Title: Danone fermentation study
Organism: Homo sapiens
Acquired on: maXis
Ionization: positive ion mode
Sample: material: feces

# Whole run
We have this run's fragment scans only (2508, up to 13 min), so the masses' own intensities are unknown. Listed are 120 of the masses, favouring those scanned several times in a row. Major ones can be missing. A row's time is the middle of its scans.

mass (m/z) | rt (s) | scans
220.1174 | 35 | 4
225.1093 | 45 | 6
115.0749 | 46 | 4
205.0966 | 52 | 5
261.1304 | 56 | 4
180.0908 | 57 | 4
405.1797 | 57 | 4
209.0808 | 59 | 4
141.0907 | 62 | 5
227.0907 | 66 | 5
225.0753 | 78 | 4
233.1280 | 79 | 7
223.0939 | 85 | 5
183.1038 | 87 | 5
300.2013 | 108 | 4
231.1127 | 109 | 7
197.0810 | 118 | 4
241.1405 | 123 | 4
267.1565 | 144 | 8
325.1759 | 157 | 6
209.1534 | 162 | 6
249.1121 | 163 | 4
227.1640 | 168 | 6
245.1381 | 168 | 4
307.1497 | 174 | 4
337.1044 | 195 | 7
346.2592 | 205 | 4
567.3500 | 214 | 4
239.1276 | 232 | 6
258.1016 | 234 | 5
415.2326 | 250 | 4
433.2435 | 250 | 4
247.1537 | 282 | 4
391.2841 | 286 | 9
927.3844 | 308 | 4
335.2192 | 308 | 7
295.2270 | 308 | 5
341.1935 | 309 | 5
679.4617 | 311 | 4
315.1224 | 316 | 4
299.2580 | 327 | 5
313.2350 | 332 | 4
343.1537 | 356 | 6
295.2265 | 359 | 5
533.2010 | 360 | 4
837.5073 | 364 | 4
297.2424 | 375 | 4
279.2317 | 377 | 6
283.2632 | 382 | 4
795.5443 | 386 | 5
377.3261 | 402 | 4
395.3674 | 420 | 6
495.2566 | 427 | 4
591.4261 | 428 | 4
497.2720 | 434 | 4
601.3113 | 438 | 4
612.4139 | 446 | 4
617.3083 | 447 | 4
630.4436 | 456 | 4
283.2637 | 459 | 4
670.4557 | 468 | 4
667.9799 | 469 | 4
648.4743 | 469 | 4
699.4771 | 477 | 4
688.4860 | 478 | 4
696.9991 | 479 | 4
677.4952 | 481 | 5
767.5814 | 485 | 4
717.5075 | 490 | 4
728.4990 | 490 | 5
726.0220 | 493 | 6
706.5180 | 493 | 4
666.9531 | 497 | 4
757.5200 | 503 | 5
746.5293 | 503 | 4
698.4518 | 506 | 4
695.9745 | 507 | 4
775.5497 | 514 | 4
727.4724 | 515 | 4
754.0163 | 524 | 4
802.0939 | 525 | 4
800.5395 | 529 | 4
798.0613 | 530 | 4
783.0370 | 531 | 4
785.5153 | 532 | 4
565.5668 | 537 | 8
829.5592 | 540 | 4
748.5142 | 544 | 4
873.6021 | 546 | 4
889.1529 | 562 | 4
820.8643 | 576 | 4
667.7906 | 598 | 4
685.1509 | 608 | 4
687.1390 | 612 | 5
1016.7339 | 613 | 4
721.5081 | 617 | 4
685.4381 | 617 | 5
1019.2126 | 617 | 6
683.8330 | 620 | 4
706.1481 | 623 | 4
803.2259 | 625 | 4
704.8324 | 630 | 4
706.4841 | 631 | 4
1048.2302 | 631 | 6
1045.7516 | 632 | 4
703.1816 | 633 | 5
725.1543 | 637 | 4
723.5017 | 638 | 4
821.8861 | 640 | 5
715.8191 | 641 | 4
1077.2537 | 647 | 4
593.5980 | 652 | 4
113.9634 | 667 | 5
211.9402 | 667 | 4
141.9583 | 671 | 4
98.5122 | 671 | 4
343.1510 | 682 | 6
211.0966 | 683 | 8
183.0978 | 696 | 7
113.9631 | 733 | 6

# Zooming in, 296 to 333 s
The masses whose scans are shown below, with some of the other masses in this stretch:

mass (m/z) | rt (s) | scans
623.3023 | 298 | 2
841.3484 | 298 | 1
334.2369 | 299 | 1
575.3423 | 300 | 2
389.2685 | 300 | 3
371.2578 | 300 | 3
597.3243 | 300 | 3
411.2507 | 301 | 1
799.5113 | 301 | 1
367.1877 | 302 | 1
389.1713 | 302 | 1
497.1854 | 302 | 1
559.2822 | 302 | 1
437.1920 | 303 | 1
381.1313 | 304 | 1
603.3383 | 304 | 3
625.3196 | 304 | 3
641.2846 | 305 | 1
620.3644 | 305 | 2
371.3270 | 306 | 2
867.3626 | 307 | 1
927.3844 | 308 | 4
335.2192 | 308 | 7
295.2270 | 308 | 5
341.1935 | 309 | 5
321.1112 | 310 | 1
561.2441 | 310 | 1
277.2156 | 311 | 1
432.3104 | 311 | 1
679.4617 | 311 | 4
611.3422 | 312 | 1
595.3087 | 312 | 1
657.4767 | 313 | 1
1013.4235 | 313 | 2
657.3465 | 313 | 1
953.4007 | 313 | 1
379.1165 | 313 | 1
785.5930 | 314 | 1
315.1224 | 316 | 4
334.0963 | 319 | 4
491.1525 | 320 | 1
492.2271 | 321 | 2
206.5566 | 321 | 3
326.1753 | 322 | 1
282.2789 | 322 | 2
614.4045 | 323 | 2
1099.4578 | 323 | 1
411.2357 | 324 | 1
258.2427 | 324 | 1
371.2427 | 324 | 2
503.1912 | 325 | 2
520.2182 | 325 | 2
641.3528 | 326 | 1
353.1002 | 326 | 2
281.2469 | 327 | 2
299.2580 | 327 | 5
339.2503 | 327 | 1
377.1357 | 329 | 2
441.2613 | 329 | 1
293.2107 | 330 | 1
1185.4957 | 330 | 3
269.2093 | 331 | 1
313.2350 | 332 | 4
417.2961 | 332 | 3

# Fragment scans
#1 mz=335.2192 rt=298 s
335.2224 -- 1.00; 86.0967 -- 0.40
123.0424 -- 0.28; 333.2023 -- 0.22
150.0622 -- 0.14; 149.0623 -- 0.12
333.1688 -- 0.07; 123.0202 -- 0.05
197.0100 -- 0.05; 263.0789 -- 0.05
Low-mass fragments fit 86.0967 C5H12N+. Possible markers: 86.0967 (leucine or isoleucine immonium).

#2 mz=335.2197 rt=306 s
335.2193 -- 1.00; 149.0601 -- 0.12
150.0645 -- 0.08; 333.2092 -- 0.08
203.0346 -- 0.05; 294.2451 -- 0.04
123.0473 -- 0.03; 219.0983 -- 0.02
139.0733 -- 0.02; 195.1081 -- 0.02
No confident match or formula.

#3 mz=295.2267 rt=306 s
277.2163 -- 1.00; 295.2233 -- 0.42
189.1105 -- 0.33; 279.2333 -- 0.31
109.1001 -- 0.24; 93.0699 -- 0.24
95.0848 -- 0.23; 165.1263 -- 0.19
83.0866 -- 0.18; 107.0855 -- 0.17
The ion is C18H31O3+. Confidence 1.00.
Peak assignments:
- 93.0699 = C7H9+
- 95.0848 = C7H11+
- 107.0855 = C8H11+
- 109.1001 = C8H13+
- 165.1263 = C11H17O+
- 277.2163 = C18H29O2+ (H2O lost)
- 295.2233 = precursor

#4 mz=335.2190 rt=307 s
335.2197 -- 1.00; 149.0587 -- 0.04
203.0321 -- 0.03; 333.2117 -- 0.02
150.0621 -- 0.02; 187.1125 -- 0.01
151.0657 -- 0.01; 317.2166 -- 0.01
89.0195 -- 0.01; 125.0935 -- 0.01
The ion is C18H32NaO4+. This scan alone may not settle the call.

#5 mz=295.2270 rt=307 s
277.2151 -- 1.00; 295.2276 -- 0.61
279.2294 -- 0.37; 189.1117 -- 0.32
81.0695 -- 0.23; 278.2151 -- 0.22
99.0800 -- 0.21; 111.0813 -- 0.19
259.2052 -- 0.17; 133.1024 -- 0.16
The ion is C18H31O3+.

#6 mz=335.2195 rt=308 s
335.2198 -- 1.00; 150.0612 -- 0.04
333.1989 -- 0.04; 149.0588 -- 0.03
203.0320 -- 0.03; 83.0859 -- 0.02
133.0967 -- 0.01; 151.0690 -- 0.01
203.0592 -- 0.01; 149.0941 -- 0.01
The ion is C18H32NaO4+. This scan alone may not settle the call.

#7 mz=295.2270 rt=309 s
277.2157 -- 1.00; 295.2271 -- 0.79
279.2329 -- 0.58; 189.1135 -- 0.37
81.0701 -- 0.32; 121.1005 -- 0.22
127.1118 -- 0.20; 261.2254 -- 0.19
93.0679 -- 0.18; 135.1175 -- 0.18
The ion is C18H31O3+. Confidence 1.00.
Peak assignments:
- 81.0701 = C6H9+
- 121.1005 = C9H13+
- 127.1118 = C8H15O+
- 135.1175 = C10H15+
- 277.2157 = C18H29O2+ (H2O lost)
- 295.2271 = precursor

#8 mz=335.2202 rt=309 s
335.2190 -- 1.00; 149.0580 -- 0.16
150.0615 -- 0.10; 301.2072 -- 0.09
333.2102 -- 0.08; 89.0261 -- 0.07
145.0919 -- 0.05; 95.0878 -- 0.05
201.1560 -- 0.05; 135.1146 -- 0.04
The ion is C18H32NaO4+. This scan alone may not settle the call.

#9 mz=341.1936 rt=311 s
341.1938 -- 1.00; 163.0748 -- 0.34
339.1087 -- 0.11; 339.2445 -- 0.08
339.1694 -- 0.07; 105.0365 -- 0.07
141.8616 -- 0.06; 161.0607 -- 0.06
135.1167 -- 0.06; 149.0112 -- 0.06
Low-mass fragments fit 135.1167 C10H15+.

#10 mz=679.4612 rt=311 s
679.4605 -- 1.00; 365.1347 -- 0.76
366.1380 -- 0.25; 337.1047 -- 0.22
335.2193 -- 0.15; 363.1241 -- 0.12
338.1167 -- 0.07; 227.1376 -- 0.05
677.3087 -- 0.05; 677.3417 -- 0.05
Ion formula probably C33H68NaO12+. This ion alone may not settle the call.

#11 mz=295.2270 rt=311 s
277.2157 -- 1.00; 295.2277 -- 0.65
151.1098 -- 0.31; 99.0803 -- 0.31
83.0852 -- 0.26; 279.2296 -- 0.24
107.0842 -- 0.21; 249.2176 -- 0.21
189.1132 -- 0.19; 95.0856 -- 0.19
The ion is C18H31O3+. Confidence 1.00.
Peak assignments:
- 83.0852 = C6H11+
- 95.0856 = C7H11+
- 99.0803 = C6H11O+
- 277.2157 = C18H29O2+ (H2O lost)
- 295.2277 = precursor

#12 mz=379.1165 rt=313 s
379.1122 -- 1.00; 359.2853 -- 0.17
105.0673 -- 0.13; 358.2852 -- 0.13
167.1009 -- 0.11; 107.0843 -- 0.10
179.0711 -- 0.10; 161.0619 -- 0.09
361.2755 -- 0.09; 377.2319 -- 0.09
Ion formula probably C20H20NaO6+. This scan alone may not settle the call.

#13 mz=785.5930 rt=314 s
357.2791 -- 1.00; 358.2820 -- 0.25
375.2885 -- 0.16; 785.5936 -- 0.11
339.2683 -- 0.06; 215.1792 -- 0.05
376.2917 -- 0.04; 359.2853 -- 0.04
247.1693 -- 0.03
The ion is C48H81O8+. Confidence 1.00. Likely class: Steroids and steroid derivatives.
Peak assignments:
- 215.1792 = C16H23+
- 339.2683 = C24H35O+
- 357.2791 = C24H37O2+
- 375.2885 = C24H39O3+
- 785.5936 = precursor

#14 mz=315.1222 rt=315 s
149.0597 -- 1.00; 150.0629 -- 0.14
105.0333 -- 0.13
Tentatively Diethylene glycol dibenzoate, O=C(OCCOCCOC(=O)c1ccccc1)c1ccccc1 (C18H18O5, [M+H]+). Confidence 0.62.
Peak assignments:
- 105.0333 = C7H5O+
- 149.0597 = C9H9O2+
Ranked candidates for C18H18O5 [M+H]+:
- Diethylene glycol dibenzoate, O=C(OCCOCCOC(=O)c1ccccc1)c1ccccc1 (0.62)
- not listed (0.38)

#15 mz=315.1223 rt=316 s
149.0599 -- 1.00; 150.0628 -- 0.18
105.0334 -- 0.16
Tentatively Diethylene glycol dibenzoate, O=C(OCCOCCOC(=O)c1ccccc1)c1ccccc1 (C18H18O5, [M+H]+). Confidence 0.62.
Peak assignments:
- 105.0334 = C7H5O+
- 149.0599 = C9H9O2+
Ranked candidates for C18H18O5 [M+H]+:
- Diethylene glycol dibenzoate, O=C(OCCOCCOC(=O)c1ccccc1)c1ccccc1 (0.62)
- not listed (0.38)

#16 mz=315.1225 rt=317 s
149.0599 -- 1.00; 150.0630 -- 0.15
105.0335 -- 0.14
Tentatively Diethylene glycol dibenzoate, O=C(OCCOCCOC(=O)c1ccccc1)c1ccccc1 (C18H18O5, [M+H]+). Confidence 0.62.
Peak assignments:
- 105.0335 = C7H5O+
- 149.0599 = C9H9O2+
Ranked candidates for C18H18O5 [M+H]+:
- Diethylene glycol dibenzoate, O=C(OCCOCCOC(=O)c1ccccc1)c1ccccc1 (0.62)
- not listed (0.38)

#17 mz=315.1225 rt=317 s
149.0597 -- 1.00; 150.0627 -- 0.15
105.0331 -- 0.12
Tentatively Diethylene glycol dibenzoate, O=C(OCCOCCOC(=O)c1ccccc1)c1ccccc1 (C18H18O5, [M+H]+). Confidence 0.62.
Peak assignments:
- 105.0331 = C7H5O+
- 149.0597 = C9H9O2+
Ranked candidates for C18H18O5 [M+H]+:
- Diethylene glycol dibenzoate, O=C(OCCOCCOC(=O)c1ccccc1)c1ccccc1 (0.62)
- not listed (0.38)

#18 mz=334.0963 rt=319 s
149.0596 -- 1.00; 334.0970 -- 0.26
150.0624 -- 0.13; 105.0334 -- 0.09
Unassigned.

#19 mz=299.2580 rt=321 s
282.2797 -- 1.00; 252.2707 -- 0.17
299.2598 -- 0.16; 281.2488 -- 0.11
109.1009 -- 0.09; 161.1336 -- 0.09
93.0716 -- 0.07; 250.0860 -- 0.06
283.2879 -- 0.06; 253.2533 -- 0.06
The ion is C18H35O3+. This scan alone may not settle the call. Some main peaks are unassigned, so the spectrum may be mixed.

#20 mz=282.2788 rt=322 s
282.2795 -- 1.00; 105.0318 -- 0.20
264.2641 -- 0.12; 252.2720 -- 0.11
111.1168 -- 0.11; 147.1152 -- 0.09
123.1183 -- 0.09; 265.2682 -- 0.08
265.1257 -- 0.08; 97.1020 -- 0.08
Ion formula probably C18H36NO+.

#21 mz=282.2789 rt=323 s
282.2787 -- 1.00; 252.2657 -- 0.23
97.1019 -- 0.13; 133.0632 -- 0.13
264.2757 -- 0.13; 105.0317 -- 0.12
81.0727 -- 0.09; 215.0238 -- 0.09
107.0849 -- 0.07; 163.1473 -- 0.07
Ion formula probably C18H36NO+.

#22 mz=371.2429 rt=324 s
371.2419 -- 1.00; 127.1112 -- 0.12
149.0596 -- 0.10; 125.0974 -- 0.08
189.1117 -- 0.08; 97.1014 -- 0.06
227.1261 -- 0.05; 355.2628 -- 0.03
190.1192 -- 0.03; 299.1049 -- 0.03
Ion formula probably C20H35O6+. This scan alone may not settle the call. Confidence 0.78.
Peak assignments:
- 97.1014 = C7H13+
- 127.1112 = C8H15O+
- 149.0596 = C9H9O2+
- 189.1117 = C9H17O4+
- 371.2419 = precursor

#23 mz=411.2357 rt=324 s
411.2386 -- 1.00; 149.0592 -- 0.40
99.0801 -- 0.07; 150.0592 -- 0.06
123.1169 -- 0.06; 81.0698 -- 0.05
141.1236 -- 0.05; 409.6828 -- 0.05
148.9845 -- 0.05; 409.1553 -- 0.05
Low-mass fragments fit 123.1169 C9H15+, 99.0801 C6H11O+, 81.0698 C6H9+.

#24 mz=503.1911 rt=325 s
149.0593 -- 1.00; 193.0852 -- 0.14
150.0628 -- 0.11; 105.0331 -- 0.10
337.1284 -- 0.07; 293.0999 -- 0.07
Likely formula C26H30O10 ([M+H]+, ion C26H31O10+). Confidence 0.99. Likely class: Benzene and substituted derivatives.
Peak assignments:
- 105.0331 = C7H5O+
- 149.0593 = C9H9O2+
- 193.0852 = C11H13O3+
- 337.1284 = C17H21O7+
Ranked candidates for C26H30O10 [M+H]+:
- O=C(CCC(=O)OCCOCCOC(=O)c1ccccc1)OCCOCCOC(=O)c1ccccc1 (in silico) (0.22)
- not listed (0.78)

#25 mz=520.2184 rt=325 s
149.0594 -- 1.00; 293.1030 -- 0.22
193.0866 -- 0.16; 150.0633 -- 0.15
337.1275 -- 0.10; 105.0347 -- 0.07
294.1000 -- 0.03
Comes out with scan 24, and the two masses fit one molecule, C26H30O10, as [M+H]+ there and [M+NH4]+ here. That would make the ion C26H34NO10+.
Peak assignments:
- 149.0594 = C9H9O2+
- 293.1030 = C18H15NO3+•
- 337.1275 = C17H21O7+

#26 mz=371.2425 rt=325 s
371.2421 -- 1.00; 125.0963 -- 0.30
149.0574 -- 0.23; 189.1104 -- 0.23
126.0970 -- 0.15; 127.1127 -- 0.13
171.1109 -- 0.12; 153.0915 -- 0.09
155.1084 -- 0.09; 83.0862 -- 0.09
Ion formula probably C20H35O6+. This scan alone may not settle the call.

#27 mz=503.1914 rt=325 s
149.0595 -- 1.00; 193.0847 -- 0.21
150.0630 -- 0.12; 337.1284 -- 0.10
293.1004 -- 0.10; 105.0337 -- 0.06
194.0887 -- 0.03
Likely formula C26H30O10 ([M+H]+, ion C26H31O10+). Confidence 0.99. Likely class: Benzene and substituted derivatives.
Peak assignments:
- 105.0337 = C7H5O+
- 149.0595 = C9H9O2+
- 193.0847 = C11H13O3+
- 293.1004 = C15H17O6+
- 337.1284 = C17H21O7+
Ranked candidates for C26H30O10 [M+H]+:
- O=C(CCC(=O)OCCOCCOC(=O)c1ccccc1)OCCOCCOC(=O)c1ccccc1 (in silico) (0.22)
- not listed (0.78)

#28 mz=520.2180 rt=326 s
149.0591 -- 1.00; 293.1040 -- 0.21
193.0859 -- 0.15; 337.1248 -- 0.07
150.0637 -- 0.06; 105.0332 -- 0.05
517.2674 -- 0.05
Comes out with scan 24, and the two masses fit one molecule, C26H30O10, as [M+H]+ there and [M+NH4]+ here. So this ion is probably C26H34NO10+.
Peak assignments:
- 105.0332 = C7H5O+
- 149.0591 = C9H9O2+
- 193.0859 = C11H13O3+
- 293.1040 = C18H15NO3+•

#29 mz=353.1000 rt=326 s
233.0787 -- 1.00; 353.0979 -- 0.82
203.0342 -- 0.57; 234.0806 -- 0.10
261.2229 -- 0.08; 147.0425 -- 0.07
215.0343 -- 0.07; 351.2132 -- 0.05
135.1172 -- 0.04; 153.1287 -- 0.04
Likely formula C18H18O6 ([M+Na]+, ion C18H18NaO6+). This scan alone may not settle the call. Confidence 0.83.
Peak assignments:
- 135.1172 = C10H15+
- 203.0342 = C11H7O4+
- 215.0343 = C12H7O4+
- 233.0787 = C11H14NaO4+
- 353.0979 = precursor
Ranked candidates for C18H18O6 [M+Na]+:
- O=C(OCCOCCOC(=O)c1ccccc1O)c1ccccc1 (in silico) (0.18)
- not listed (0.82)

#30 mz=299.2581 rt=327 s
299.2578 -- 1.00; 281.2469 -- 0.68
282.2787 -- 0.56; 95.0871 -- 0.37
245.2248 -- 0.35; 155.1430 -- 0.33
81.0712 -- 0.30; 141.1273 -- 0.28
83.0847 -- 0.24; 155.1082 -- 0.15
The ion is C18H35O3+.

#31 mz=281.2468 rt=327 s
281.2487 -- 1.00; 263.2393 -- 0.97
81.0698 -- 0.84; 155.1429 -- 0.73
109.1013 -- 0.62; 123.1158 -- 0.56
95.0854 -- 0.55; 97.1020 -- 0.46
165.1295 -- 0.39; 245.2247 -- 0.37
Neutral losses: 2 H2O to 245.2247. Low-mass fragments fit 155.1429 C10H19O+, 109.1013 C8H13+, 95.0854 C7H11+, 81.0698 C6H9+.

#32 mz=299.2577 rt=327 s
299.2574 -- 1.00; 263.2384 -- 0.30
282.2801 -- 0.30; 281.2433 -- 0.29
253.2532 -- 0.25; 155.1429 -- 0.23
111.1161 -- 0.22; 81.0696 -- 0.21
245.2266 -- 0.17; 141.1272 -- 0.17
The ion is C18H35O3+. This scan alone may not settle the call.

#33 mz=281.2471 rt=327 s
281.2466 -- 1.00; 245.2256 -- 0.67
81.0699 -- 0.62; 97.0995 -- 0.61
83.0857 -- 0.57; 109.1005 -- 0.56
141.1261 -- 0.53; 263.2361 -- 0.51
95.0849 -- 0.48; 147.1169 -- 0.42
The ion is C18H33O2+. Confidence 1.00. Likely class: Fatty Acyls.
Peak assignments:
- 81.0699 = C6H9+
- 83.0857 = C6H11+
- 95.0849 = C7H11+
- 109.1005 = C8H13+
- 147.1169 = C11H15+
- 245.2256 = C18H29+ (2 H2O lost)
- 263.2361 = C18H31O+ (H2O lost)
- 281.2466 = precursor

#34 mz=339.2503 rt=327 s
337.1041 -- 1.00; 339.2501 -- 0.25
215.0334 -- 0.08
Ion formula probably C18H36NaO4+. This scan alone may not settle the call. Some main peaks are unassigned, so the spectrum may be mixed.

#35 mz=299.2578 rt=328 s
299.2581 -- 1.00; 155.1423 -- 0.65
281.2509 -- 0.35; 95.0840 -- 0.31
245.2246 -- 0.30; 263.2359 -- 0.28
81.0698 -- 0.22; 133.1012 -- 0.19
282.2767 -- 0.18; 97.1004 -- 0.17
The ion is C18H35O3+.

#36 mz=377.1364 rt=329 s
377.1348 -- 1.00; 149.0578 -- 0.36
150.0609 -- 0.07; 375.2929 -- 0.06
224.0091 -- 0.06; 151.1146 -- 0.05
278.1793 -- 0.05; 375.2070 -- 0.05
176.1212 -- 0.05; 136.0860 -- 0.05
Ion formula probably C21H22NaO5+. This scan alone may not settle the call.

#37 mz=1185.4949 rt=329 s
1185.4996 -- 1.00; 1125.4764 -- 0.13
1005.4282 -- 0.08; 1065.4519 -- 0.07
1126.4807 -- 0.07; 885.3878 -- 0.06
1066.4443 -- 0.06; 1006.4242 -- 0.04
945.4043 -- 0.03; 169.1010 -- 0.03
Neutral losses: C6H12O6 to 1005.4282. Low-mass fragments fit 169.1010 C13H13+.

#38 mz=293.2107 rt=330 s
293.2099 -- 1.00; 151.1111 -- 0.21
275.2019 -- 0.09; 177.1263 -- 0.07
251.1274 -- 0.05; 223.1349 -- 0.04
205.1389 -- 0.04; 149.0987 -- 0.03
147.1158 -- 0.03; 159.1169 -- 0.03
The ion is C18H29O3+. Confidence 0.99.
Peak assignments:
- 147.1158 = C11H15+
- 151.1111 = C10H15O+
- 159.1169 = C12H15+
- 177.1263 = C12H17O+
- 293.2099 = precursor
Ranked candidates for C18H28O3 [M+H]+:
- Mueggelone, CCC=CCC1OC1C=CC1CCCCCCCC(=O)O1 (0.07)
- 12,13(S)-EOTrE, CCC=CCC1OC1=CC=CCCCCCCCC(=O)O (0.05)
- not listed (0.88)

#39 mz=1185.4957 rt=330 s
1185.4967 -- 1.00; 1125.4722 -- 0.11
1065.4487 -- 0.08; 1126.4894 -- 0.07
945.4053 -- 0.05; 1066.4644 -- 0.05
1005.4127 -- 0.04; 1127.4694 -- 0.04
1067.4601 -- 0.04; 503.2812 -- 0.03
Neutral losses: C2H4O2 to 1125.4722.

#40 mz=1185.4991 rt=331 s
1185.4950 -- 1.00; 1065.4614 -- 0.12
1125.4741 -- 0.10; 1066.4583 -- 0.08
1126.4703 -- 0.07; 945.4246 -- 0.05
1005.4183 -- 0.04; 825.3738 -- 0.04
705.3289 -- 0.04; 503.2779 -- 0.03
Neutral losses: C2H4O2 to 1125.4741.

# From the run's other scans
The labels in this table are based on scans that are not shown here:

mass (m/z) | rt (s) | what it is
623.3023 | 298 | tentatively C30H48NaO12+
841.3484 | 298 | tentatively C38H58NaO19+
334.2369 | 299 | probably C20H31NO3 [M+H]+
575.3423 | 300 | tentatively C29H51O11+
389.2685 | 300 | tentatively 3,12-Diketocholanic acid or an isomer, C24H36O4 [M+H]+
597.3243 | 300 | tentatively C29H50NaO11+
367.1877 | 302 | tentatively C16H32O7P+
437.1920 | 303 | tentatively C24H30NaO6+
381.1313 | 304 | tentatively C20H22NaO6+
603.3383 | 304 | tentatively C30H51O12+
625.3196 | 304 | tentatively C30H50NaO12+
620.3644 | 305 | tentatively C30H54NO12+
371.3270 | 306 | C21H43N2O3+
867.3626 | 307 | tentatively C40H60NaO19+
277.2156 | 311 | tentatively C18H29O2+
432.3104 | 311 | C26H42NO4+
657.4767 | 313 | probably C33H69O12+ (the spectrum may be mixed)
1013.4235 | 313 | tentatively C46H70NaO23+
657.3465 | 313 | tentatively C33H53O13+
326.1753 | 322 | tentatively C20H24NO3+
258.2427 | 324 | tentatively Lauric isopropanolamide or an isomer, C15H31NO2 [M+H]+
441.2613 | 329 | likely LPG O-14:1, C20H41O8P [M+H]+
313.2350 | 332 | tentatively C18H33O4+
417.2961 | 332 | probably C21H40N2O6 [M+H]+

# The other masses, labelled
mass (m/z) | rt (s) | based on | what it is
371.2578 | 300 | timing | probably [M+H-H2O]+ of the molecule that gives 389.2685 (tentatively 3,12-Diketocholanic acid or an isomer)
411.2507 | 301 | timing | probably [M+Na]+ of the molecule that gives 389.2685 (tentatively 3,12-Diketocholanic acid or an isomer)
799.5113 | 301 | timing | probably [2M+Na]+ of the molecule that gives 389.2685 (tentatively 3,12-Diketocholanic acid or an isomer)
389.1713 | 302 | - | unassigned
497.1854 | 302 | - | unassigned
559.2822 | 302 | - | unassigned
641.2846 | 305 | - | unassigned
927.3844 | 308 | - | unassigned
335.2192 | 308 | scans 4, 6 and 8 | probably C18H32NaO4+
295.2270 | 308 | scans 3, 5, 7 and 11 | C18H31O3+
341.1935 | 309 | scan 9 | unassigned
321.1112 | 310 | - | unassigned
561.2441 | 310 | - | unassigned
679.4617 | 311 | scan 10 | tentatively C33H68NaO12+
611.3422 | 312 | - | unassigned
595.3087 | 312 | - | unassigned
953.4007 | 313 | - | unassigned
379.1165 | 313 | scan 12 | tentatively C20H20NaO6+
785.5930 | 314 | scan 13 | C48H81O8+
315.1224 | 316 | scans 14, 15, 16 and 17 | tentatively Diethylene glycol dibenzoate, C18H18O5 [M+H]+, usually a lab contaminant
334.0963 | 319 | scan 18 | unassigned
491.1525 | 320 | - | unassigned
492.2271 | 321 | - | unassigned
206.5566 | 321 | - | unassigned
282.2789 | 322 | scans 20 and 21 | tentatively C18H36NO+
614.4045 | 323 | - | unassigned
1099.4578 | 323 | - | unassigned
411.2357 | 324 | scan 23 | unassigned
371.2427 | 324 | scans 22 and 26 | tentatively C20H35O6+
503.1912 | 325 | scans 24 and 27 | probably C26H30O10 [M+H]+
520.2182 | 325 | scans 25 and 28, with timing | probably [M+NH4]+ of the molecule that gives 503.1912 (C26H30O10)
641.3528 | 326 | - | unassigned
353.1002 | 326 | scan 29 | probably C18H18O6 [M+Na]+
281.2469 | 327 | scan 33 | C18H33O2+
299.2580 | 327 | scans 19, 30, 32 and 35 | probably C18H35O3+ (the spectrum may be mixed)
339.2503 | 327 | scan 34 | tentatively C18H36NaO4+ (the spectrum may be mixed)
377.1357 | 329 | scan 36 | tentatively C21H22NaO5+
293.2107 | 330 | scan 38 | C18H29O3+
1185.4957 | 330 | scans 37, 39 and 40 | unassigned
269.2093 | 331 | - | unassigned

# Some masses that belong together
- At 300 s, 4 masses probably come from one molecule, tentatively 3,12-Diketocholanic acid or an isomer (C24H36O4): 389.2685 [M+H]+, 411.2507 [M+Na]+, 371.2578 [M+H-H2O]+ and 799.5113 [2M+Na]+.
- At 325 s, 2 masses probably come from one molecule, C26H30O10: 503.1912 [M+H]+ and 520.2182 [M+NH4]+.